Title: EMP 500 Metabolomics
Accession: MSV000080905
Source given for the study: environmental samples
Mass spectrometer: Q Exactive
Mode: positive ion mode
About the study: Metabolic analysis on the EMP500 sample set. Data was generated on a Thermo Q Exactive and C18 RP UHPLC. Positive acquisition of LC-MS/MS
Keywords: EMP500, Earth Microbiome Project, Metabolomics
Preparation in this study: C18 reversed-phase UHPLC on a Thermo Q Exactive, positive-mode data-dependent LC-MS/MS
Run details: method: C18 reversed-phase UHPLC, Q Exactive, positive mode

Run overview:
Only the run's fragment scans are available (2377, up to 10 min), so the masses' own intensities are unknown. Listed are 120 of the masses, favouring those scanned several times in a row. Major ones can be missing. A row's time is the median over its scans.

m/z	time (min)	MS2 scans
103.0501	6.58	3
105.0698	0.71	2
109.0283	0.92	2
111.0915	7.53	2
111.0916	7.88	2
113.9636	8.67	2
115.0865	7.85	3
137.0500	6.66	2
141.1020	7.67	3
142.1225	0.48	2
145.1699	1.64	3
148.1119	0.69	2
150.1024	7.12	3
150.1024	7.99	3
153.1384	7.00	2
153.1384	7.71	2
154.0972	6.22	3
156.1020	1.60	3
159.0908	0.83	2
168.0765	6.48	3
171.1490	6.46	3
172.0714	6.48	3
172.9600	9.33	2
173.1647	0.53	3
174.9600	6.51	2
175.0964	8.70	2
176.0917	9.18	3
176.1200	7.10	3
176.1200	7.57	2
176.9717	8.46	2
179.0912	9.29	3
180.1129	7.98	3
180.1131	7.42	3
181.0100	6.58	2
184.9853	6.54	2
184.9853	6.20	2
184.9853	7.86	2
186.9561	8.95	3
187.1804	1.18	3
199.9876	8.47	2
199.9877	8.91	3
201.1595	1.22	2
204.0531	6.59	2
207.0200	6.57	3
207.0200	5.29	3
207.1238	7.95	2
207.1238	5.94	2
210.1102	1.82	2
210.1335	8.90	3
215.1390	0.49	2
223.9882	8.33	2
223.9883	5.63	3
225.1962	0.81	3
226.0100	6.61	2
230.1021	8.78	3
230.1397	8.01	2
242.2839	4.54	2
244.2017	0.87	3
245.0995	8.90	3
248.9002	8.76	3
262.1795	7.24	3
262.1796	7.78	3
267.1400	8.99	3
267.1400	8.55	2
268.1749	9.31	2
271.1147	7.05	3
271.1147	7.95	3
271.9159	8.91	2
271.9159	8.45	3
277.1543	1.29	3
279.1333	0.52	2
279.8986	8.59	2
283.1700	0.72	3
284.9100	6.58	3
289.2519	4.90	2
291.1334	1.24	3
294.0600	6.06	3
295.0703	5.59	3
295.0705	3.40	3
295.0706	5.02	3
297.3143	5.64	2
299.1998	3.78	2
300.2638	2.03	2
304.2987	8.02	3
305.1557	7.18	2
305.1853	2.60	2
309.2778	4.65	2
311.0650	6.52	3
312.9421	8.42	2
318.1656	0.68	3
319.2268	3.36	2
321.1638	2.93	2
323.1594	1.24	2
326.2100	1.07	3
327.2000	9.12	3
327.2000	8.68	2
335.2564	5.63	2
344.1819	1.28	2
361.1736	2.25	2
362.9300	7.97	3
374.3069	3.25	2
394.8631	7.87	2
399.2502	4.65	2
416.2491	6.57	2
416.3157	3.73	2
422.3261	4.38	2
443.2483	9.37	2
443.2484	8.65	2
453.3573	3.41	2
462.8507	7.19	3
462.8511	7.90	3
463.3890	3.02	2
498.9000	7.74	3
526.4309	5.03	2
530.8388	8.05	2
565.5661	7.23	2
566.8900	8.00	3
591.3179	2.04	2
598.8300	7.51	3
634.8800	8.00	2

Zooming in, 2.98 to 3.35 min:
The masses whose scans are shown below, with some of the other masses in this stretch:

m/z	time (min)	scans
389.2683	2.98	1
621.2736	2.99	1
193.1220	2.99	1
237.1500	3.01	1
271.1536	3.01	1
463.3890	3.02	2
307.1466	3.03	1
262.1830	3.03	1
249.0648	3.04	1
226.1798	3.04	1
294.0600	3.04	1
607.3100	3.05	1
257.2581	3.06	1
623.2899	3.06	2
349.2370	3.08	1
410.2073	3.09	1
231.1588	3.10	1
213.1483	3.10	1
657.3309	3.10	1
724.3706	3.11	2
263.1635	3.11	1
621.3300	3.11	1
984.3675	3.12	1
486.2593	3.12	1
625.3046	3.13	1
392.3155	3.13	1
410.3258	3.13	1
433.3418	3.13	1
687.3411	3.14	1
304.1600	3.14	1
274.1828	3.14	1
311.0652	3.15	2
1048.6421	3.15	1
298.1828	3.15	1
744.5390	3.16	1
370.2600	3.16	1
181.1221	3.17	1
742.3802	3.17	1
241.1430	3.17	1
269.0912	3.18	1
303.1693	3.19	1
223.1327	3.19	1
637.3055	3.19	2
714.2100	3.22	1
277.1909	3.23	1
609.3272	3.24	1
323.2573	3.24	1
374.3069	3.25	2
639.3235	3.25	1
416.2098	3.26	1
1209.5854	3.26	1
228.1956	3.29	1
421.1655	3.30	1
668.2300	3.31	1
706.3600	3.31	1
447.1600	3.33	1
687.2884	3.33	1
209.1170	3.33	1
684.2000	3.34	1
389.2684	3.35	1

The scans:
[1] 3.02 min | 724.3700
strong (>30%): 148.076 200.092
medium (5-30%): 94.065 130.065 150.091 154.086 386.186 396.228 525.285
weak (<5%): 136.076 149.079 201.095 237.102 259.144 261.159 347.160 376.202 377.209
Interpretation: Ion formula probably C41H50N5O7+.
Fragment ions: m/z 396.228 C23H30N3O3+; m/z 386.186 C24H24N3O2+; m/z 376.202 C23H26N3O2+; m/z 261.159 C15H21N2O2+; m/z 200.092 C9H14NO4+; m/z 154.086 C8H12NO2+; m/z 150.091 C9H12NO+; m/z 148.076 C9H10NO+; m/z 130.065 C9H8N+; m/z 94.065 C6H8N+

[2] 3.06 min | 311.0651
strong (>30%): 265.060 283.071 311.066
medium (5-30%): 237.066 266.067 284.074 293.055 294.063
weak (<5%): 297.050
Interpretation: C16H11N2O5+; most likely C16H10N2O5 as [M+H]+. No structure assigned.
Fragment ions: m/z 311.066 precursor; m/z 294.063 C16H10N2O4+•; m/z 293.055 C16H9N2O4+ (H2O lost); m/z 283.071 C15H11N2O4+ (CO lost); m/z 265.060 C15H9N2O3+ (CH2O2 lost); m/z 237.066 C14H9N2O2+ (C2H2O3 lost)

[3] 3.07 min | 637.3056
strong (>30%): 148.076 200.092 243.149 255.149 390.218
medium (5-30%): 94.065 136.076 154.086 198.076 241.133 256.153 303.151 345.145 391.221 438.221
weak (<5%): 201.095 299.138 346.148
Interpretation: Fragments with one fitting formula: 154.086 C8H12NO2+, 136.076 C8H10NO+, 94.065 C6H8N+.

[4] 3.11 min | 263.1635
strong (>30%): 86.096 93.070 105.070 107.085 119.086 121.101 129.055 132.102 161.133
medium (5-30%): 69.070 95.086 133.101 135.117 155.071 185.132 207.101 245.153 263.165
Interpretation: Losses from the precursor: H2O to 245.153, C4H8 to 207.101. Fragments with one fitting formula: 161.133 C12H17+, 155.071 C8H11O3+, 135.117 C10H15+, 133.101 C10H13+, 121.101 C9H13+, 119.086 C9H11+, 107.085 C8H11+, 105.070 C8H9+, 95.086 C7H11+, 93.070 C7H9+, 86.096 C5H12N+, 69.070 C5H9+.

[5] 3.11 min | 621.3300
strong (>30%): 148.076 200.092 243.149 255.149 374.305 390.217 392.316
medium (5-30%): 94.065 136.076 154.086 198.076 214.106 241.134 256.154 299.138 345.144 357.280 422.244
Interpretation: Fragments with one fitting formula: 154.086 C8H12NO2+, 136.076 C8H10NO+, 94.065 C6H8N+.

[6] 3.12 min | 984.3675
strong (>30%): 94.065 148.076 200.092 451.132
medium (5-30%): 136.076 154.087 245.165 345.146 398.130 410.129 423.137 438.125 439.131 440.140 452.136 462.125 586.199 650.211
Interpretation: Fragments with one fitting formula: 154.087 C8H12NO2+, 136.076 C8H10NO+, 94.065 C6H8N+.

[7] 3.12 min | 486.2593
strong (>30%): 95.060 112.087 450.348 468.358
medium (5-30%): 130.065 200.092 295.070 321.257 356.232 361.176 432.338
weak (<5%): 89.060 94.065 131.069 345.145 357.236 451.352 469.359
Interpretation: Ion formula probably C26H36N3O6+. This spectrum alone may not be enough to confirm it.
Fragment ions: m/z 361.176 C19H25N2O5+; m/z 356.232 C21H30N3O2+; m/z 321.257 C24H33+; m/z 200.092 C9H14NO4+; m/z 130.065 C9H8N+; m/z 112.087 C5H10N3+; m/z 95.060 C5H7N2+; m/z 94.065 C6H8N+

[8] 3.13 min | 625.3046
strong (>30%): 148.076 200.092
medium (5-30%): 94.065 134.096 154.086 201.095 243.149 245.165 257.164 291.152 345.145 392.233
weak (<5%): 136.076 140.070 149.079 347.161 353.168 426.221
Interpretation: C33H45N4O6S+; most likely C33H44N4O6S as [M+H]+. No structure assigned.
Fragment ions: m/z 392.233 C24H30N3O2+; m/z 353.168 C21H25N2OS+; m/z 345.145 C18H21N2O5+; m/z 291.152 C16H23N2OS+; m/z 257.164 C16H21N2O+; m/z 245.165 C15H21N2O+; m/z 243.149 C15H19N2O+; m/z 200.092 C9H14NO4+; m/z 154.086 C8H12NO2+; m/z 148.076 C9H10NO+; m/z 136.076 C8H10NO+; m/z 134.096 C9H12N+; m/z 94.065 C6H8N+

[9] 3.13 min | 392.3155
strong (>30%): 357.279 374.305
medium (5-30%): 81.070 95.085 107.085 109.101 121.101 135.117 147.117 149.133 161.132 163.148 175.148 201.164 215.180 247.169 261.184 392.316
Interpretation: Ion formula C24H42NO3+; adduct and structure open. Likely class: Steroids and steroid derivatives.
Fragment ions: m/z 392.316 precursor; m/z 374.305 C24H40NO2+ (H2O lost); m/z 357.279 C24H37O2+ (H2O + NH3 lost); m/z 261.184 C17H25O2+; m/z 247.169 C16H23O2+; m/z 215.180 C16H23+; m/z 201.164 C15H21+; m/z 175.148 C13H19+; m/z 163.148 C12H19+; m/z 161.132 C12H17+; m/z 149.133 C11H17+; m/z 147.117 C11H15+; m/z 135.117 C10H15+; m/z 121.101 C9H13+; m/z 109.101 C8H13+; m/z 107.085 C8H11+; m/z 95.085 C7H11+; m/z 81.070 C6H9+

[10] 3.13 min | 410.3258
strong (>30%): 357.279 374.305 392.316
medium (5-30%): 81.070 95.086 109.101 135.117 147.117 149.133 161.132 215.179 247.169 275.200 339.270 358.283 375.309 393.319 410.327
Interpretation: Ion formula C24H44NO4+; adduct and structure open.
Fragment ions: m/z 410.327 precursor; m/z 392.316 C24H42NO3+ (H2O lost); m/z 374.305 C24H40NO2+ (2 H2O lost); m/z 357.279 C24H37O2+ (2 H2O + NH3 lost); m/z 339.270 C24H35O+; m/z 215.179 C16H23+; m/z 161.132 C12H17+; m/z 149.133 C11H17+; m/z 147.117 C11H15+; m/z 135.117 C10H15+; m/z 109.101 C8H13+; m/z 95.086 C7H11+; m/z 81.070 C6H9+

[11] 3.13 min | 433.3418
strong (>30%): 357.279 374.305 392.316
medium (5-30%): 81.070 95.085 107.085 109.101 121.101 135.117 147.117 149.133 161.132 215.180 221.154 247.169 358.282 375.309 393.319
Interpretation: Ion formula probably C26H45N2O3+. Another ion of the same compound would help confirm this.
Fragment ions: m/z 392.316 C24H42NO3+ (C2H3N lost); m/z 374.305 C24H40NO2+ (C2H5NO lost); m/z 357.279 C24H37O2+ (C2H8N2O lost); m/z 247.169 C16H23O2+; m/z 221.154 C14H21O2+; m/z 215.180 C16H23+; m/z 161.132 C12H17+; m/z 149.133 C11H17+; m/z 147.117 C11H15+; m/z 135.117 C10H15+; m/z 121.101 C9H13+; m/z 109.101 C8H13+; m/z 107.085 C8H11+; m/z 95.085 C7H11+; m/z 81.070 C6H9+

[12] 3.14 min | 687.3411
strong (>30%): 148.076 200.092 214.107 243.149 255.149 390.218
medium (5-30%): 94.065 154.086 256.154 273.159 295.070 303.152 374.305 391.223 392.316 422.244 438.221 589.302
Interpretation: Fragments with one fitting formula: 154.086 C8H12NO2+, 94.065 C6H8N+.

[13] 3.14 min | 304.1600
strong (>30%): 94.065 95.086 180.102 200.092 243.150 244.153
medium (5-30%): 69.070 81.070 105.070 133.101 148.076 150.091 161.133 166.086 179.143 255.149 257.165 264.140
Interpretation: Fragments with one fitting formula: 95.086 C7H11+, 94.065 C6H8N+, 81.070 C6H9+, 69.070 C5H9+.

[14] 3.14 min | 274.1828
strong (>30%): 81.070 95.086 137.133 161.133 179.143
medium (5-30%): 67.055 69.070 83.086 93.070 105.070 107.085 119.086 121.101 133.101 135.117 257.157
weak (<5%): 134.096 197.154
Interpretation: Ion formula C14H28NO2S+; adduct and structure open.
Fragment ions: m/z 257.157 C14H25O2S+ (NH3 lost); m/z 197.154 C12H21O2+ (C2H7NS lost); m/z 179.143 C12H19O+; m/z 161.133 C12H17+; m/z 137.133 C10H17+; m/z 135.117 C10H15+; m/z 134.096 C9H12N+; m/z 133.101 C10H13+; m/z 121.101 C9H13+; m/z 119.086 C9H11+; m/z 107.085 C8H11+; m/z 105.070 C8H9+; m/z 95.086 C7H11+; m/z 93.070 C7H9+; m/z 83.086 C6H11+; m/z 81.070 C6H9+; m/z 69.070 C5H9+; m/z 67.055 C5H7+

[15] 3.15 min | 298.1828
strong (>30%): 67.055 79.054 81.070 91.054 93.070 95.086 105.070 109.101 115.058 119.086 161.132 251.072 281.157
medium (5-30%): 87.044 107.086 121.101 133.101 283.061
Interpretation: Precursor ion composition C16H28NO2S+; no structure assigned.
Fragment ions: m/z 281.157 C16H25O2S+ (NH3 lost); m/z 161.132 C12H17+; m/z 133.101 C10H13+; m/z 121.101 C9H13+; m/z 119.086 C9H11+; m/z 115.058 C6H11S+; m/z 109.101 C8H13+; m/z 107.086 C8H11+; m/z 105.070 C8H9+; m/z 95.086 C7H11+; m/z 93.070 C7H9+; m/z 91.054 C7H7+; m/z 87.044 C4H7O2+; m/z 81.070 C6H9+; m/z 79.054 C6H7+; m/z 67.055 C5H7+

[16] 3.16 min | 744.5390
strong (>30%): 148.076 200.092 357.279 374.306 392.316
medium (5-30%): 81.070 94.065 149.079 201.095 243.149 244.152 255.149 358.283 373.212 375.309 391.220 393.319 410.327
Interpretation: Fragments with one fitting formula: 94.065 C6H8N+, 81.070 C6H9+.

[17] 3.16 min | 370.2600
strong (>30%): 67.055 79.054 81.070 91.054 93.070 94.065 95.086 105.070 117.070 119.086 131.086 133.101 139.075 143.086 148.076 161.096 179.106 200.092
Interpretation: Ion formula probably C20H36NO5+. A better scan would help confirm this.
Fragment ions: m/z 200.092 C9H14NO4+; m/z 179.106 C11H15O2+; m/z 161.096 C11H13O+; m/z 143.086 C11H11+; m/z 139.075 C8H11O2+; m/z 133.101 C10H13+; m/z 131.086 C10H11+; m/z 119.086 C9H11+; m/z 117.070 C9H9+; m/z 105.070 C8H9+; m/z 95.086 C7H11+; m/z 93.070 C7H9+; m/z 91.054 C7H7+; m/z 81.070 C6H9+; m/z 79.054 C6H7+; m/z 67.055 C5H7+

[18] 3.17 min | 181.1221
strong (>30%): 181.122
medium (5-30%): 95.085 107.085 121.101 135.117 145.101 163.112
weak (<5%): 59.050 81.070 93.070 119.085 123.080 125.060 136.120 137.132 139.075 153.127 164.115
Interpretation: Neutral formula C11H16O2 ([M+H]+); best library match Dihydroactinidiolide, SMILES CC1(C)CCCC2(C)OC(=O)C=C12. No standard was run, so an isomer is possible. Class: Organoheterocyclic compounds / Benzofurans.
Fragment ions: m/z 181.122 precursor; m/z 163.112 C11H15O+ (H2O lost); m/z 153.127 C10H17O+ (CO lost); m/z 145.101 C11H13+ (2 H2O lost); m/z 139.075 C8H11O2+ (C3H6 lost); m/z 137.132 C10H17+ (CO2 lost); m/z 135.117 C10H15+ (CH2O2 lost); m/z 125.060 C7H9O2+ (C4H8 lost); m/z 123.080 C8H11O+ (C3H6O lost); m/z 121.101 C9H13+ (C2H4O2 lost); m/z 119.085 C9H11+ (C2H6O2 lost); m/z 107.085 C8H11+ (C3H6O2 lost); m/z 95.085 C7H11+ (C4H6O2 lost); m/z 93.070 C7H9+ (C4H8O2 lost); m/z 81.070 C6H9+; m/z 59.050 C3H7O+

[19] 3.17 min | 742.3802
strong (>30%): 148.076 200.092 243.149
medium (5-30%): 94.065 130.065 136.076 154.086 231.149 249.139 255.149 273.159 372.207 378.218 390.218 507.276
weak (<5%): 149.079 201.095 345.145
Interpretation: Ion formula probably C41H52N5O8+.
Fragment ions: m/z 390.218 C24H28N3O2+; m/z 378.218 C23H28N3O2+; m/z 345.145 C18H21N2O5+; m/z 273.159 C16H21N2O2+; m/z 255.149 C16H19N2O+; m/z 249.139 C17H17N2+; m/z 243.149 C15H19N2O+; m/z 231.149 C14H19N2O+; m/z 200.092 C9H14NO4+; m/z 154.086 C8H12NO2+; m/z 148.076 C9H10NO+; m/z 136.076 C8H10NO+; m/z 130.065 C9H8N+; m/z 94.065 C6H8N+

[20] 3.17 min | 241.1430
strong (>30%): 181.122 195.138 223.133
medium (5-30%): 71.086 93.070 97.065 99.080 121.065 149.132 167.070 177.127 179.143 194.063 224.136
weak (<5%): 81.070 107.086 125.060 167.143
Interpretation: C13H21O4+; most likely C13H20O4 as [M+H]+. No structure assigned.
Fragment ions: m/z 223.133 C13H19O3+ (H2O lost); m/z 195.138 C12H19O2+ (CH2O2 lost); m/z 181.122 C11H17O2+ (C2H4O2 lost); m/z 179.143 C12H19O+ (CH2O3 lost); m/z 177.127 C12H17O+ (CH2O2 + H2O lost); m/z 167.143 C11H19O+ (C2H2O3 lost); m/z 167.070 C9H11O3+ (C4H10O lost); m/z 149.132 C11H17+ (C2H4O4 lost); m/z 125.060 C7H9O2+; m/z 121.065 C8H9O+; m/z 107.086 C8H11+; m/z 99.080 C6H11O+; m/z 97.065 C6H9O+; m/z 93.070 C7H9+; m/z 81.070 C6H9+; m/z 71.086 C5H11+

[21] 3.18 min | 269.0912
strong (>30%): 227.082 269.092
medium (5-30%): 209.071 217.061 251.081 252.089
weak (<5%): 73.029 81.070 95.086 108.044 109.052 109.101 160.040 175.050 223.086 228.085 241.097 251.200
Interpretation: C15H13N2O3+; most likely C15H12N2O3 as [M+H]+. No structure assigned.
Fragment ions: m/z 269.092 precursor; m/z 252.089 C15H12N2O2+•; m/z 251.081 C15H11N2O2+ (H2O lost); m/z 241.097 C14H13N2O2+ (CO lost); m/z 227.082 C13H11N2O2+ (C2H2O lost); m/z 223.086 C14H11N2O+ (CH2O2 lost); m/z 217.061 C11H9N2O3+ (C4H4 lost); m/z 209.071 C13H9N2O+ (C2H4O2 lost); m/z 175.050 C9H7N2O2+ (C6H6O lost); m/z 160.040 C9H6NO2+; m/z 108.044 C6H6NO+

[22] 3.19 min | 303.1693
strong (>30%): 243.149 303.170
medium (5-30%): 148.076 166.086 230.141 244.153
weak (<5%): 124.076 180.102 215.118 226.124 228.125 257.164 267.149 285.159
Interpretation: Tentatively CCC1=C(C)C(=O)NC1=Cc1[nH]c(C)c(CCC(=O)O)c1C or a related isomer (C17H22N2O3, [M+H]+). Likely class: Tetrapyrroles and derivatives.
Chance of each structure for C17H22N2O3 [M+H]+: 0.29 CCC1=C(C)C(=O)NC1=Cc1[nH]c(C)c(CCC(=O)O)c1C; 0.05 CCC1=C(CC)C(=Cc2[nH]cc(CCC(=O)O)c2C)NC1=O; 0.04 CCC1=C(C)C(=O)NC1=Cc1cc(C)c(CCCC(=O)O)[nH]1; 0.62 something else
Fragment ions: m/z 303.170 precursor; m/z 285.159 C17H21N2O2+ (H2O lost); m/z 243.149 C15H19N2O+ (C2H4O2 lost); m/z 166.086 C9H12NO2+; m/z 148.076 C9H10NO+; m/z 124.076 C7H10NO+

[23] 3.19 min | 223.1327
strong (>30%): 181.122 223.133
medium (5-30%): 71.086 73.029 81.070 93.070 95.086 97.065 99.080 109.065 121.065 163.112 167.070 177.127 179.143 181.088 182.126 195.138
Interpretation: Appears at about the same time as scan 20, and together they fit one molecule, C13H20O4, as [M+H]+ there and [M+H-H2O]+ here. The ion is then C13H19O3+.
Fragment ions: m/z 223.133 precursor; m/z 195.138 C12H19O2+ (CO lost); m/z 181.122 C11H17O2+ (C2H2O lost); m/z 179.143 C12H19O+ (CO2 lost); m/z 177.127 C12H17O+ (CH2O2 lost); m/z 167.070 C9H11O3+ (C4H8 lost); m/z 163.112 C11H15O+ (C2H4O2 lost); m/z 121.065 C8H9O+; m/z 109.065 C7H9O+; m/z 99.080 C6H11O+; m/z 97.065 C6H9O+; m/z 95.086 C7H11+; m/z 93.070 C7H9+; m/z 81.070 C6H9+; m/z 73.029 C3H5O2+; m/z 71.086 C5H11+

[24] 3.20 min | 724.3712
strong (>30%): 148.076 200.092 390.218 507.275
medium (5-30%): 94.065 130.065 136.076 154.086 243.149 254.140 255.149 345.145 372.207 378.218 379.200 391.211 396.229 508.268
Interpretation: Fragments with one fitting formula: 136.076 C8H10NO+, 130.065 C9H8N+, 94.065 C6H8N+.

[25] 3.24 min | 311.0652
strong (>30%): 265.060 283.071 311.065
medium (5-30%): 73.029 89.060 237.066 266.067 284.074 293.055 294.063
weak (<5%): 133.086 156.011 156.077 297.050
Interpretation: C16H11N2O5+; most likely C16H10N2O5 as [M+H]+. No structure assigned.
Fragment ions: m/z 311.065 precursor; m/z 297.050 C15H9N2O5+ (CH2 lost); m/z 294.063 C16H10N2O4+•; m/z 293.055 C16H9N2O4+ (H2O lost); m/z 283.071 C15H11N2O4+ (CO lost); m/z 265.060 C15H9N2O3+ (CH2O2 lost); m/z 237.066 C14H9N2O2+ (C2H2O3 lost)

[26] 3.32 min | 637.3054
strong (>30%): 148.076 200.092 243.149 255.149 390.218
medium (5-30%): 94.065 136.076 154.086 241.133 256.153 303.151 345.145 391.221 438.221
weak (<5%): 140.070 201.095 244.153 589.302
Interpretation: Fragments with one fitting formula: 154.086 C8H12NO2+, 136.076 C8H10NO+, 94.065 C6H8N+.

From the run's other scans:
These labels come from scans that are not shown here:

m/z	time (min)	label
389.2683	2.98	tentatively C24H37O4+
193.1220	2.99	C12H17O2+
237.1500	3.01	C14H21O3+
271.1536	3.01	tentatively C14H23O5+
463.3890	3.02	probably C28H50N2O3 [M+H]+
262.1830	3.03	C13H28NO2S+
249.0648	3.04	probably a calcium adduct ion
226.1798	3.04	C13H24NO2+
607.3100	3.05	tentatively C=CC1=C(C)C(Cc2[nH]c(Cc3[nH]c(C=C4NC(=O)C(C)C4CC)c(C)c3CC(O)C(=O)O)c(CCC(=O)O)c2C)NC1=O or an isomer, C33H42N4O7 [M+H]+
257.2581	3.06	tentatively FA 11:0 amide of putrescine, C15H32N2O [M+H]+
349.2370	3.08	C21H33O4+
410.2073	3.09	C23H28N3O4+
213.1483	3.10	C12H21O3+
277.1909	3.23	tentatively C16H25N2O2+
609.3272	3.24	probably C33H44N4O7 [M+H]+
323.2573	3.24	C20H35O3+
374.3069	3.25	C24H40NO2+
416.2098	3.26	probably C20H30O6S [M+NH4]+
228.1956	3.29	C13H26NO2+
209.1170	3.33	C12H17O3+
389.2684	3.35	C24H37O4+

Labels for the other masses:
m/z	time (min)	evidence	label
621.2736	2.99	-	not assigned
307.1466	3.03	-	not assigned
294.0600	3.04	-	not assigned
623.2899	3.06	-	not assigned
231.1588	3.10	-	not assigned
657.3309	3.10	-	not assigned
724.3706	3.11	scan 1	tentatively C41H50N5O7+
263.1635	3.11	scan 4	not assigned
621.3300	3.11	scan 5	not assigned
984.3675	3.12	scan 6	not assigned
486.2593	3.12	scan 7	tentatively C26H36N3O6+
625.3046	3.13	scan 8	probably C33H44N4O6S [M+H]+
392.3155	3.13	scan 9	C24H42NO3+
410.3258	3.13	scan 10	C24H44NO4+
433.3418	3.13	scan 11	tentatively C26H45N2O3+
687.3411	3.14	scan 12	not assigned
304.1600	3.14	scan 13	not assigned
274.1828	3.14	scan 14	C14H28NO2S+
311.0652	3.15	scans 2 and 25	probably C16H10N2O5 [M+H]+
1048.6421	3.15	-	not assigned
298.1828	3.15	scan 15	C16H28NO2S+
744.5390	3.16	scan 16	not assigned
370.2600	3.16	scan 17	tentatively C20H36NO5+
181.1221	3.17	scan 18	putatively Dihydroactinidiolide, C11H16O2 [M+H]+
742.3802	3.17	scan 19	tentatively C41H52N5O8+
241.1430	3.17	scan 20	probably C13H20O4 [M+H]+
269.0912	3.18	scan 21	probably C15H12N2O3 [M+H]+
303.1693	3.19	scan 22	tentatively CCC1=C(C)C(=O)NC1=Cc1[nH]c(C)c(CCC(=O)O)c1C or an isomer, C17H22N2O3 [M+H]+
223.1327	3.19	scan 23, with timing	probably [M+H-H2O]+ of the molecule that gives 241.1430 (C13H20O4)
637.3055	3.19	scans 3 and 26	not assigned
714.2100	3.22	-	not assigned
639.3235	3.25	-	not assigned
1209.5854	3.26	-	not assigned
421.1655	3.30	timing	probably [M+Na]+ of the molecule that gives 416.2098 (C20H30O6S)
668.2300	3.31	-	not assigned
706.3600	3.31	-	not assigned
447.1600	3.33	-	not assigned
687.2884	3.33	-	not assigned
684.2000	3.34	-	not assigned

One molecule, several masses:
- At 3.17 min, 2 masses probably come from one molecule, C13H20O4: 241.1430 [M+H]+ and 223.1327 [M+H-H2O]+.
- At 3.26 min, 2 masses probably come from one molecule, C20H30O6S: 416.2098 [M+NH4]+ and 421.1655 [M+Na]+.